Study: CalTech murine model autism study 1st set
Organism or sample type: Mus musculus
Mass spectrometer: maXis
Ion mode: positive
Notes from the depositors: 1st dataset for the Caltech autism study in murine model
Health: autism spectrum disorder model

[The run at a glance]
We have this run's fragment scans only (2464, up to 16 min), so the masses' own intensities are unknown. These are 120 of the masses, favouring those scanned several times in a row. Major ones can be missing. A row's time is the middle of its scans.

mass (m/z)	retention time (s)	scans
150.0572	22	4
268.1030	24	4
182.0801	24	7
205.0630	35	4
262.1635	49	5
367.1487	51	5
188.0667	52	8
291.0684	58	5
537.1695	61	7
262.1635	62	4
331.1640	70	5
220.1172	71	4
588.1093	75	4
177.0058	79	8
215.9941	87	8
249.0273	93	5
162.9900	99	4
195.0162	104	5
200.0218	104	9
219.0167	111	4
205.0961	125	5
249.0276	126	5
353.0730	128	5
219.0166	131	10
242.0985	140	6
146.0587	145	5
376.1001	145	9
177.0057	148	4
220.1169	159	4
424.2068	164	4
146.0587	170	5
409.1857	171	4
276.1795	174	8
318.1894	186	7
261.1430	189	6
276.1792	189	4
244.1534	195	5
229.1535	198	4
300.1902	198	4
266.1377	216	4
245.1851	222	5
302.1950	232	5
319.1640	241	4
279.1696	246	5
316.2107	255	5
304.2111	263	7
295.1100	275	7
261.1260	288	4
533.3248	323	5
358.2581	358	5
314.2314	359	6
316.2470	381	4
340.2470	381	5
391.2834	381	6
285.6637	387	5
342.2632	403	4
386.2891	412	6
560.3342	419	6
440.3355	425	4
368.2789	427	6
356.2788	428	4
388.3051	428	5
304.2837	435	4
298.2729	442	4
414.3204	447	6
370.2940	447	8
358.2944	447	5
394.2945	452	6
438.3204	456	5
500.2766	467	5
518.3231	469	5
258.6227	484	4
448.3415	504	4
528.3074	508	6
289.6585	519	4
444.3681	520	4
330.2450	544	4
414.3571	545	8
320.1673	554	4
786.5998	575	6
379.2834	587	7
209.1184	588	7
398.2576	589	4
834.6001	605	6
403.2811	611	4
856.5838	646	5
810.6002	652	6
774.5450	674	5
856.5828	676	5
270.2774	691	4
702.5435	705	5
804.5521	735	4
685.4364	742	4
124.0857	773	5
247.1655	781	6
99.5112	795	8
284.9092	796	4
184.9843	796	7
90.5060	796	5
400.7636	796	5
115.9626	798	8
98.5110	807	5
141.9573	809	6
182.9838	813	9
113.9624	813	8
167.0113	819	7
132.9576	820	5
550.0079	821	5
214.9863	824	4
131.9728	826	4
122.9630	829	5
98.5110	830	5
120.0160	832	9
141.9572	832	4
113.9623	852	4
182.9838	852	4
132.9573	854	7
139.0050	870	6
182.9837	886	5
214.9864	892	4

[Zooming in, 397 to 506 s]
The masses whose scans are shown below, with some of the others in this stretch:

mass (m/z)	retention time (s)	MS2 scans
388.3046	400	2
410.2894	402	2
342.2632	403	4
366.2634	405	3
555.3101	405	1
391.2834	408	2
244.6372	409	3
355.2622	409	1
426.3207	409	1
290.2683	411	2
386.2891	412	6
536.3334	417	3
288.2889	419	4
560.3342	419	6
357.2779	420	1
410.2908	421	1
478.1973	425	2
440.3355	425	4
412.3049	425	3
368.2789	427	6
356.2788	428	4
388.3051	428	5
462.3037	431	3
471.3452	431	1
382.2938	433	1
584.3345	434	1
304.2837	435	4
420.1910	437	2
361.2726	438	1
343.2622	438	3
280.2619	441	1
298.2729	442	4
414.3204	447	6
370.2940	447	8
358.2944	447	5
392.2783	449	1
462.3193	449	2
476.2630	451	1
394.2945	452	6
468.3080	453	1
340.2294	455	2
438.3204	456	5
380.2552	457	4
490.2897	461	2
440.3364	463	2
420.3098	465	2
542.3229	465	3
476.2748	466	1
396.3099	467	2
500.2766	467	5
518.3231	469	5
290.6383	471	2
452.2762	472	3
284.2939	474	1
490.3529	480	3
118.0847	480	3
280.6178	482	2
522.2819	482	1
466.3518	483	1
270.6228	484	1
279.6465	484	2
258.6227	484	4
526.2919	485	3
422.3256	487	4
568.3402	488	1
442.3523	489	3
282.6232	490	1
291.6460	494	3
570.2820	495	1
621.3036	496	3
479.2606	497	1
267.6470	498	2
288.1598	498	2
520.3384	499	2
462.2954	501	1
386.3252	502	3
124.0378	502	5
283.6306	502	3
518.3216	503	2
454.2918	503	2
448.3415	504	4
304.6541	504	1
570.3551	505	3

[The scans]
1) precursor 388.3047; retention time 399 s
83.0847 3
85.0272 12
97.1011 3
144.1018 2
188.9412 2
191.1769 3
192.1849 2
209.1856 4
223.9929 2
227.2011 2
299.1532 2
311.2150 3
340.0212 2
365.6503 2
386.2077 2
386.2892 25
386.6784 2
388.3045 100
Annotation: [M+H]+ of CAR 14:0;O, C21H41NO5 (rule-based lipid annotation).
Peak assignments: 388.3045 C21H42NO5+ precursor; 191.1769 C14H23+; 144.1018 C7H14NO2+; 97.1011 C7H13+; 85.0272 C4H5O2+; 83.0847 C6H11+

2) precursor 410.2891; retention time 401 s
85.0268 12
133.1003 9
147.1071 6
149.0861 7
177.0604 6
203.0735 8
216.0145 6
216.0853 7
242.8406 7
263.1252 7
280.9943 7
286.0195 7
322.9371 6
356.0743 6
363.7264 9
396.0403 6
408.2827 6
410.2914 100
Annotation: Comes out with scan 1, and together they fit one molecule, C21H41NO5, as [M+H]+ there and [M+Na]+ here. From this scan alone: Lipid: CAR 16:3;O (C23H39NO5, [M+H]+).
Peak assignments: 410.2914 C23H40NO5+ precursor; 216.0853 C9H14NO5+; 133.1003 C10H13+; 85.0268 C4H5O2+

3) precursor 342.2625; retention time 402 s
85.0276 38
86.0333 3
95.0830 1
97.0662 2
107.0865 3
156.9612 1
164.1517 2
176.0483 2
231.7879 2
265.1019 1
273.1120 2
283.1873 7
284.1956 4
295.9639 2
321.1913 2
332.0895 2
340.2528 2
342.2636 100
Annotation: The ion is C19H36NO4+. (p = 0.99). Class: Fatty Acyls.
Peak assignments: 342.2636 C19H36NO4+ precursor; 283.1873 C16H27O4+ loss of C3H9N; 85.0276 C4H5O2+

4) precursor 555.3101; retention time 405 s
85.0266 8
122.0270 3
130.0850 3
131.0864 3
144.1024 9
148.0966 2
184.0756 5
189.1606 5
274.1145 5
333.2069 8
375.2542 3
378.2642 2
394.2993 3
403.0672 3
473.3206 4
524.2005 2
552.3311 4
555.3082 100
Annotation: Unassigned.

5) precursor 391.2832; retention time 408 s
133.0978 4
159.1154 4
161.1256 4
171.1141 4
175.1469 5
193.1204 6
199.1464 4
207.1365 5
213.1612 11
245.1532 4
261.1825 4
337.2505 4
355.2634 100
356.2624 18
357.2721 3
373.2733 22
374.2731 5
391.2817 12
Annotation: Likely cholic acid, CC(CCC(=O)O)C1CCC2C3C(O)CC4CC(O)CCC4(C)C3CC(O)C12C or a close isomer (C24H40O5, [M+H-H2O]+). (p = 0.75).
Chance of each structure: cholic acid, CC(CCC(=O)O)C1CCC2C3C(O)CC4CC(O)CCC4(C)C3CC(O)C12C as [M+H-H2O]+, p=0.18; CC(CCC(=O)O)C1CCC2C3CCC4CC(O)CCC4(C)C34OC4CC12C as [M+H]+, p=0.04; 3beta-Hydroxy-11-oxo-5beta-cholan-24-oic Acid, CC(CCC(=O)O)C1CCC2C3CCC4CC(O)CCC4(C)C3C(=O)CC12C as [M+H]+, p=0.04; CC(CCC(=O)O)C1CCC2C3C(O)CC4CC(O)CCC4(C)C3C(O)CC12C as [M+H-H2O]+, p=0.04; 3alpha,12alpha,15alpha-Trihydroxy-5beta-cholan-24-oic Acid, CC(CCC(=O)O)C1CC(O)C2C3CCC4CC(O)CCC4(C)C3CC(O)C12C as [M+H-H2O]+, p=0.04; other, p=0.66
Peak assignments: 391.2817 C24H39O4+ precursor; 373.2733 C24H37O3+ loss of H2O; 355.2634 C24H35O2+ loss of 2 H2O; 245.1532 C16H21O2+; 213.1612 C16H21+; 207.1365 C13H19O2+; 199.1464 C15H19+; 193.1204 C12H17O2+; 175.1469 C13H19+; 159.1154 C12H15+

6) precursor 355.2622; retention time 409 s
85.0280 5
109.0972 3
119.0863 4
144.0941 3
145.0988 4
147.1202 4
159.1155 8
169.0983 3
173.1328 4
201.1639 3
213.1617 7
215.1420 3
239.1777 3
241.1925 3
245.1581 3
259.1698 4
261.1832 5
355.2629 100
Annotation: The ion is C24H35O2+. Possibly formed in the source. (p = 1.00).
Peak assignments: 355.2629 C24H35O2+ precursor; 261.1832 C17H25O2+ loss of C7H10; 241.1925 C18H25+; 239.1777 C18H23+; 215.1420 C15H19O+; 213.1617 C16H21+; 201.1639 C15H21+; 173.1328 C13H17+; 159.1155 C12H15+; 85.0280 C4H5O2+

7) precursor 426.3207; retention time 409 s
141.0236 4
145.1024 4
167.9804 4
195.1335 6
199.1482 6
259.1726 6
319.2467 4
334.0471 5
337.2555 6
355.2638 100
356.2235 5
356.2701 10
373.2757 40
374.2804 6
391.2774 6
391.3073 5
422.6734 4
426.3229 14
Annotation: Comes out with scan 5, and together they fit one molecule, C24H40O5, as [M+H-H2O]+ there and [M+NH4]+ here. The ion is then C24H44NO5+.
Chance of each structure for C24H40O5 [M+NH4]+: 1,3,12-Trihydroxycholan-24-oic acid, CC(CCC(=O)O)C1CCC2C3CCC4CC(O)CC(O)C4(C)C3CC(O)C12C, p=0.04; avicholic acid, CC(CCC(=O)O)C1C(O)CC2C3C(O)CC4CC(O)CCC4(C)C3CCC21C, p=0.03; 1beta,3alpha,7alpha-Trihydroxy-5beta-cholan-24-oic Acid, CC(CCC(=O)O)C1CCC2C3C(O)CC4CC(O)CC(O)C4(C)C3CCC12C, p=0.03; other, p=0.90
Peak assignments: 426.3229 C24H44NO5+ precursor; 355.2638 C24H35O2+; 319.2467 C17H35O5+; 199.1482 C15H19+

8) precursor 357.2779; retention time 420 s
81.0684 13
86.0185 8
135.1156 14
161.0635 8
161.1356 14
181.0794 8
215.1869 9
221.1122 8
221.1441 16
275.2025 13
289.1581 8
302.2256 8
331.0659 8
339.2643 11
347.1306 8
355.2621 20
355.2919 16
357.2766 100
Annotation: Tentative composition C24H37O2+.

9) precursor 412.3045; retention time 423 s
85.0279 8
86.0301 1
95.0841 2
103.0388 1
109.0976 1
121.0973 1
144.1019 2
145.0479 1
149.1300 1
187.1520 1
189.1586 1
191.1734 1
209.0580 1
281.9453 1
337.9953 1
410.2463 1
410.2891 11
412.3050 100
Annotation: acylcarnitine; CAR 16:2;O; C23H41NO5; [M+H]+.
Peak assignments: 412.3050 C23H42NO5+ precursor; 145.0479 C6H9O4+; 144.1019 C7H14NO2+; 103.0388 C4H7O3+; 95.0841 C7H11+; 85.0279 C4H5O2+

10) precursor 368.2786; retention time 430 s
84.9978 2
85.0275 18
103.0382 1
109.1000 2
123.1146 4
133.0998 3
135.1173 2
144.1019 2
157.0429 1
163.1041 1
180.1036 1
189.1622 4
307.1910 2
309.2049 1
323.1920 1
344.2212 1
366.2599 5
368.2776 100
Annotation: CAR 14:2, C21H37NO4, [M+H]+; acylcarnitine by its class-specific fragments.
Peak assignments: 368.2776 C21H38NO4+ precursor; 309.2049 C18H29O4+ loss of C3H9N; 189.1622 C14H21+; 144.1019 C7H14NO2+; 133.0998 C10H13+; 109.1000 C8H13+; 103.0382 C4H7O3+; 85.0275 C4H5O2+

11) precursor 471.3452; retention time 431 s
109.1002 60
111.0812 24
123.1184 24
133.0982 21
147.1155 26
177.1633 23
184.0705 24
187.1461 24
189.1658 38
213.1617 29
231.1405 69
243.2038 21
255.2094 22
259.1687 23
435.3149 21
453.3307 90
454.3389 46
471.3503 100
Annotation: Precursor loses H2O to 453.3307. Small ions: 147.1155 C11H15+, 109.1002 C8H13+.

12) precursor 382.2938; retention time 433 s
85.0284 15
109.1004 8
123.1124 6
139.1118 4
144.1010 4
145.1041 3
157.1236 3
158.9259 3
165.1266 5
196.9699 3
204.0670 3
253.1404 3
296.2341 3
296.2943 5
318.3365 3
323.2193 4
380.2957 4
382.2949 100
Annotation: Lipid: CAR 15:2 (C22H39NO4, [M+H]+).
Peak assignments: 382.2949 C22H40NO4+ precursor; 323.2193 C19H31O4+ loss of C3H9N; 296.2943 C19H38NO+ loss of C3H2O3; 296.2341 C21H30N+; 253.1404 C14H21O4+; 165.1266 C11H17O+; 144.1010 C7H14NO2+; 139.1118 C9H15O+; 109.1004 C8H13+; 85.0284 C4H5O2+

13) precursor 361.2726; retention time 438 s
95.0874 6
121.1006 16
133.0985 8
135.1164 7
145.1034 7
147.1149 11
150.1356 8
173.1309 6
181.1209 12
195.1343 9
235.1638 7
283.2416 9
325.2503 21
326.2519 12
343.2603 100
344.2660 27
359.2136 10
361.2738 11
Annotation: The ion is C23H37O3+. (p = 1.00).
Peak assignments: 361.2738 C23H37O3+ precursor; 343.2603 C23H35O2+ loss of H2O; 325.2503 C23H33O+ loss of 2 H2O; 283.2416 C21H31+ loss of C2H6O3; 181.1209 C11H17O2+; 173.1309 C13H17+; 147.1149 C11H15+; 135.1164 C10H15+; 121.1006 C9H13+

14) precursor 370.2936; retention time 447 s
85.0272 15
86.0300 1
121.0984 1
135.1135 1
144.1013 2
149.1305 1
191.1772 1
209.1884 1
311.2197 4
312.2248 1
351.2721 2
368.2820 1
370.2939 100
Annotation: CAR 14:1, C21H39NO4, [M+H]+; acylcarnitine by its class-specific fragments. Double-bond position and branching are not determined.
Peak assignments: 370.2939 C21H40NO4+ precursor; 311.2197 C18H31O4+ loss of C3H9N; 209.1884 C14H25O+; 191.1772 C14H23+; 149.1305 C11H17+; 144.1013 C7H14NO2+; 85.0272 C4H5O2+

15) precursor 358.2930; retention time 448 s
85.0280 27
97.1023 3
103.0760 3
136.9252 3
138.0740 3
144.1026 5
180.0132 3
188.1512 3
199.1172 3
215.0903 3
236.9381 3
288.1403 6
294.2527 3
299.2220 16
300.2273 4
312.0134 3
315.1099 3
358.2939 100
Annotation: [M+H]+ of CAR 13:0, C20H39NO4 (rule-based lipid annotation).
Peak assignments: 358.2939 C20H40NO4+ precursor; 299.2220 C17H31O4+ loss of C3H9N; 138.0740 C4H12NO4+; 103.0760 C5H11O2+; 85.0280 C4H5O2+

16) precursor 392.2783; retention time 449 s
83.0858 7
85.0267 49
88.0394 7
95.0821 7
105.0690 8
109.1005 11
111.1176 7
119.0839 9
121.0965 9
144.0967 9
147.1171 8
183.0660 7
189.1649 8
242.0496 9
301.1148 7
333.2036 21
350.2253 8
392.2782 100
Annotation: Comes out with scan 14, and the two masses fit one molecule, C21H39NO4, as [M+H]+ there and [M+Na]+ here. The ion is then C21H39NNaO4+.
Peak assignments: 392.2782 C21H39NNaO4+ precursor; 350.2253 C18H33NNaO4+ loss of C3H6; 333.2036 C18H30NaO4+ loss of C3H9N; 147.1171 C11H15+; 119.0839 C9H11+; 109.1005 C8H13+; 105.0690 C8H9+; 88.0394 C3H6NO2+; 83.0858 C6H11+

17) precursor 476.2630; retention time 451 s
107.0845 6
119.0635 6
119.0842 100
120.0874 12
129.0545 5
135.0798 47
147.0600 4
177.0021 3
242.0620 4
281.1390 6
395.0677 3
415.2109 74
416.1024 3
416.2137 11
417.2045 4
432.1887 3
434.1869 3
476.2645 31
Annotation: Small ions: 129.0545 C6H9O3+, 107.0845 C8H11+.

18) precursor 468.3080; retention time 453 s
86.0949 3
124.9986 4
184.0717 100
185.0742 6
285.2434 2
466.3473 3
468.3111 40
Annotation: The ion is C22H47NO7P+. (p = 1.00). Class: Glycerophospholipids.
Peak assignments: 468.3111 C22H47NO7P+ precursor; 184.0717 C5H15NO4P+; 124.9986 C2H6O4P+

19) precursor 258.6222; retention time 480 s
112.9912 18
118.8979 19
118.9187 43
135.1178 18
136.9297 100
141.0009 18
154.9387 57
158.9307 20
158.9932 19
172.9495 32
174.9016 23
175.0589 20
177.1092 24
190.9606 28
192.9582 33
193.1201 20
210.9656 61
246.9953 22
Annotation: Likely inorganic or metal-containing ion. This scan alone may not settle the call. (p = 0.77)

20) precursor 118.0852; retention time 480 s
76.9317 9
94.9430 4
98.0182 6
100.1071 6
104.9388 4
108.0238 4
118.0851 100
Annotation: Tentative composition C5H12NO2+.

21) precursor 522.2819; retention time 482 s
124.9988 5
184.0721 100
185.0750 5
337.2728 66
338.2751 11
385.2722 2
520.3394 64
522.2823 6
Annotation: Tentatively the lipid LPS 18:2 (C24H44NO9P, [M+H]+). This scan alone may not settle the call. (p = 0.53).
Peak assignments: 522.2823 C24H45NO9P+ precursor; 337.2728 C21H37O3+; 184.0721 C5H15NO4P+; 124.9988 C2H6O4P+

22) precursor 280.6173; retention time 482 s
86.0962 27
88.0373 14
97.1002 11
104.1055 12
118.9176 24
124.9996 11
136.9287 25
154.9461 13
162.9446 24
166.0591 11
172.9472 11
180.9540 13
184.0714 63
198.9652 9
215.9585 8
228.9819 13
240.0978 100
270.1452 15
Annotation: Likely inorganic or metal-containing ion. This scan alone may not settle the call. (p = 0.68)

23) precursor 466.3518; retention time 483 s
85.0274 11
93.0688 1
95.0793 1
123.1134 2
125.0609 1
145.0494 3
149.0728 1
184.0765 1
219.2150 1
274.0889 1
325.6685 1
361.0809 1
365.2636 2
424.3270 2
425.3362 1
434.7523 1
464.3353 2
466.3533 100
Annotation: Tentative composition C27H48NO5+. (p = 0.55).
Peak assignments: 466.3533 C27H48NO5+ precursor; 365.2636 C22H37O4+; 145.0494 C6H9O4+; 93.0688 C7H9+; 85.0274 C4H5O2+

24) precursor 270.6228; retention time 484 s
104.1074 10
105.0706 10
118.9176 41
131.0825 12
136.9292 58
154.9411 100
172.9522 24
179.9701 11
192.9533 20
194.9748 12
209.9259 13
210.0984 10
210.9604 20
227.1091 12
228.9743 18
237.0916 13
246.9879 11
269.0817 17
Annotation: Likely inorganic or metal-containing ion. This scan alone may not settle the call. (p = 0.65)

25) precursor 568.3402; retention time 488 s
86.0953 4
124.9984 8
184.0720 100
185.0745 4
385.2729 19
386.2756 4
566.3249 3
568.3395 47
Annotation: Ion C30H51NO7P+, likely [M+H]+ of C30H50NO7P; structure open. (p = 0.88). Class: Glycerophospholipids.
Peak assignments: 568.3395 C30H51NO7P+ precursor; 385.2729 C25H37O3+; 184.0720 C5H15NO4P+; 124.9984 C2H6O4P+

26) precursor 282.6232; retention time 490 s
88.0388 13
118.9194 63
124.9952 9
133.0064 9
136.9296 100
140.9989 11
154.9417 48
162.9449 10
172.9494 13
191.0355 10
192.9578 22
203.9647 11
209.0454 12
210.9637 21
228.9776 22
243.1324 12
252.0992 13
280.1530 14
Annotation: Likely inorganic or metal-containing ion. This scan alone may not settle the call. (p = 0.76)

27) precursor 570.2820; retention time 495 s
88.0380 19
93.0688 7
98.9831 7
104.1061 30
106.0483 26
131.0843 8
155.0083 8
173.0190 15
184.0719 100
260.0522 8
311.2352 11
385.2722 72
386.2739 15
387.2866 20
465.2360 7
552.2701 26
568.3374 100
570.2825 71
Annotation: Tentatively the lipid LPS 22:6 (C28H44NO9P, [M+H]+). (p = 0.67).
Peak assignments: 570.2825 C28H45NO9P+ precursor; 552.2701 C28H43NO8P+ loss of H2O; 465.2360 C25H38O6P+; 387.2866 C25H39O3+; 385.2722 C25H37O3+; 184.0719 C5H15NO4P+; 173.0190 C3H10O6P+; 155.0083 C3H8O5P+; 131.0843 C10H11+; 106.0483 C3H8NO3+; 104.1061 C5H14NO+; 98.9831 H4O4P+; 93.0688 C7H9+; 88.0380 C3H6NO2+

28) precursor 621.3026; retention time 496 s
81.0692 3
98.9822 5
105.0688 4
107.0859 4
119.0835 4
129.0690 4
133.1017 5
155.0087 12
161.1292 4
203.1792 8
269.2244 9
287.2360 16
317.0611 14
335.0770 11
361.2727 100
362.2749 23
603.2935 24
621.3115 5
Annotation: Probably LPI 20:4, C29H49O12P, as [M+H]+. (p = 0.87).
Peak assignments: 603.2935 C29H48O11P+ loss of H2O; 361.2727 C23H37O3+; 287.2360 C20H31O+; 269.2244 C20H29+; 203.1792 C15H23+; 155.0087 C3H8O5P+

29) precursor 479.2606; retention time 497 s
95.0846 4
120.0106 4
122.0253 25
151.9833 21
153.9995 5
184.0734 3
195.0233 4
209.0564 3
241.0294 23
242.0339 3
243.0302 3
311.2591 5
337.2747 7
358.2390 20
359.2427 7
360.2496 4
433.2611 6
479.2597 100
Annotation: Likely CCCCCCCCCCCCCCCC(=O)NC(CSSCC(N)C(=O)O)C(=O)O or a close isomer (C22H42N2O5S2, [M+H]+). (p = 0.74). Class: Carboxylic acids and derivatives.
Peak assignments: 479.2597 C22H43N2O5S2+ precursor; 360.2496 C22H34NO3+; 358.2390 C19H36NO3S+; 243.0302 C10H11O5S+; 209.0564 C6H13N2O4S+; 151.9833 C3H6NO2S2+; 122.0253 C3H8NO2S+; 120.0106 C3H6NO2S+; 95.0846 C7H11+

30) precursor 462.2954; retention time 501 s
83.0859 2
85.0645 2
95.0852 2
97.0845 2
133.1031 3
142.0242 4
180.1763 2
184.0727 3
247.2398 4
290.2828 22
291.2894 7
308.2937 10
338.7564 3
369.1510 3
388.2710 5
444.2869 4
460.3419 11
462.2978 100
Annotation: Tentative composition C23H45NO6P+. This scan alone may not settle the call. (p = 0.78).
Peak assignments: 462.2978 C23H45NO6P+ precursor; 444.2869 C23H43NO5P+ loss of H2O; 308.2937 C20H38NO+; 290.2828 C20H36N+; 247.2398 C18H31+; 184.0727 C5H15NO4P+; 142.0242 C2H9NO4P+; 95.0852 C7H11+; 85.0645 C5H9O+; 83.0859 C6H11+

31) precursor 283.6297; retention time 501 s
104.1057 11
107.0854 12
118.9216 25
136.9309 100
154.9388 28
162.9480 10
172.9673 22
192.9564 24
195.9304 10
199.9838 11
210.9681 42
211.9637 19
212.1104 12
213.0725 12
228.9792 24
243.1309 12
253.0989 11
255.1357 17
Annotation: Unknown.

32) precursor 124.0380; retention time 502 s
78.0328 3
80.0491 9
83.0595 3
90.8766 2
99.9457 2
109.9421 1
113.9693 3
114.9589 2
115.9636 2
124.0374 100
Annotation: Tentative composition C6H6NO2+. This scan alone may not settle the call.

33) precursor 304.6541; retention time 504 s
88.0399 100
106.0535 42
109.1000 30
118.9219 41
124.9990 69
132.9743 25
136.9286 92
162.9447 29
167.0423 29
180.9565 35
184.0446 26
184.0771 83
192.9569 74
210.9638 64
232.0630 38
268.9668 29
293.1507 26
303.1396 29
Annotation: Small ions: 88.0399 C3H6NO2+.

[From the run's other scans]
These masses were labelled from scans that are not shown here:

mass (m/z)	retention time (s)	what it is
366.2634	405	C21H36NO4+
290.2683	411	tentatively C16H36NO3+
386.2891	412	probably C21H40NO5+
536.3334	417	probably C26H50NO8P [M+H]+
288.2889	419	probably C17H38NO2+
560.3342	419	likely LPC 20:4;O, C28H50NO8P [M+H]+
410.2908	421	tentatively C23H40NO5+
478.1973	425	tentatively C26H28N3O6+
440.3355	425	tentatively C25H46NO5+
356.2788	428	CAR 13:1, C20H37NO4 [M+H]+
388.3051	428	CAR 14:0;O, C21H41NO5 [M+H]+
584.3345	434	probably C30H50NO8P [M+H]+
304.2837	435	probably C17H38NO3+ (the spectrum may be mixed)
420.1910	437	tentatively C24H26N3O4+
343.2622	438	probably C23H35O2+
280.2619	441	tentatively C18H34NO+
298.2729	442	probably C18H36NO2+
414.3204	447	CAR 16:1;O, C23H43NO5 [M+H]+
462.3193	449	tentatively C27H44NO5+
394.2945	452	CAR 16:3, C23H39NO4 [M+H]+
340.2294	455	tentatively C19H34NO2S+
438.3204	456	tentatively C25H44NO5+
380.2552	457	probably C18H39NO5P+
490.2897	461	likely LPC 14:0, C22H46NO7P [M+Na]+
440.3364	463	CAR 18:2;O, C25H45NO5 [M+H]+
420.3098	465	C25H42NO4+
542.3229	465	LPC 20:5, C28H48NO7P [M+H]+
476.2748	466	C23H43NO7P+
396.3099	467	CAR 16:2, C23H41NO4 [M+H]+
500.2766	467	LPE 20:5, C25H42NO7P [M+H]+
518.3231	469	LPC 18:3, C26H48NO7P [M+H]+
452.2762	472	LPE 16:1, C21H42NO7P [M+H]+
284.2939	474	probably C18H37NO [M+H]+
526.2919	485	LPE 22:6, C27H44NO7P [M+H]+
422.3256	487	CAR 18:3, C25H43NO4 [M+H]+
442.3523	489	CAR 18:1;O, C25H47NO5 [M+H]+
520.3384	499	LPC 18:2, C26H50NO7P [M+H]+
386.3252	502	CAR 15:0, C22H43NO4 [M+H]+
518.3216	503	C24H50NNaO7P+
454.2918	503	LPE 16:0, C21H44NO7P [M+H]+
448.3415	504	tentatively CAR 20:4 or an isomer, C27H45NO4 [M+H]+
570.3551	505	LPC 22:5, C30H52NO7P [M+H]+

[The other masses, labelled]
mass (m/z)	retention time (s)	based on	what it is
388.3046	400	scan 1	CAR 14:0;O, C21H41NO5 [M+H]+
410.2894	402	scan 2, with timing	CAR 16:3;O, C23H39NO5 [M+H]+, though it may just be [M+Na]+ of the molecule that gives 388.3046 (CAR 14:0;O)
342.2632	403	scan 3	C19H36NO4+
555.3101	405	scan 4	no label
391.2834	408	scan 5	likely cholic acid or an isomer, C24H40O5 [M+H-H2O]+
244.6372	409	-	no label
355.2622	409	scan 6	C24H35O2+
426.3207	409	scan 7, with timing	probably [M+NH4]+ of the molecule that gives 391.2834 (likely cholic acid or an isomer)
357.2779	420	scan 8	tentatively C24H37O2+
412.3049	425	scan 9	CAR 16:2;O, C23H41NO5 [M+H]+
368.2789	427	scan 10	CAR 14:2, C21H37NO4 [M+H]+
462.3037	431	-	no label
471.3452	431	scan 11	no label
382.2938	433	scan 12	CAR 15:2, C22H39NO4 [M+H]+
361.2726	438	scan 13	C23H37O3+
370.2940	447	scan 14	CAR 14:1, C21H39NO4 [M+H]+
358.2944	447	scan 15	CAR 13:0, C20H39NO4 [M+H]+
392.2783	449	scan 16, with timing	probably [M+Na]+ of the molecule that gives 370.2940 (CAR 14:1)
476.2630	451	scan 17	no label
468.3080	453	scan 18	C22H47NO7P+
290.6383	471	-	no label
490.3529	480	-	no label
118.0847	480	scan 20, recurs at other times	tentatively C5H12NO2+ (perhaps background, or a peak's tail)
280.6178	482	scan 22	probably an inorganic or metal-containing ion
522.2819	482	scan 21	tentatively LPS 18:2, C24H44NO9P [M+H]+
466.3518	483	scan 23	tentatively C27H48NO5+
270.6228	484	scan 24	probably an inorganic or metal-containing ion
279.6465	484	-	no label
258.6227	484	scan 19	probably an inorganic or metal-containing ion
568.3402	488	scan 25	probably C30H50NO7P [M+H]+
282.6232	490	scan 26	probably an inorganic or metal-containing ion
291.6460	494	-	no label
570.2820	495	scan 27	tentatively LPS 22:6, C28H44NO9P [M+H]+
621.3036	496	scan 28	likely LPI 20:4, C29H49O12P [M+H]+
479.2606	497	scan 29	likely CCCCCCCCCCCCCCCC(=O)NC(CSSCC(N)C(=O)O)C(=O)O or an isomer, C22H42N2O5S2 [M+H]+
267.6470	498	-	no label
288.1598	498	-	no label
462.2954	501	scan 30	tentatively C23H45NO6P+
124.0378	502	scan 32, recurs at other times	tentatively C6H6NO2+ (perhaps background, or a peak's tail)
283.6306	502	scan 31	no label
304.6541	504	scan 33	no label

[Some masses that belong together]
- At 408 s, 2 masses probably come from one molecule, likely cholic acid or an isomer (C24H40O5): 391.2834 [M+H-H2O]+ and 426.3207 [M+NH4]+.
- At 447 s, 2 masses probably come from one molecule, CAR 14:1 (C21H39NO4): 370.2940 [M+H]+ and 392.2783 [M+Na]+.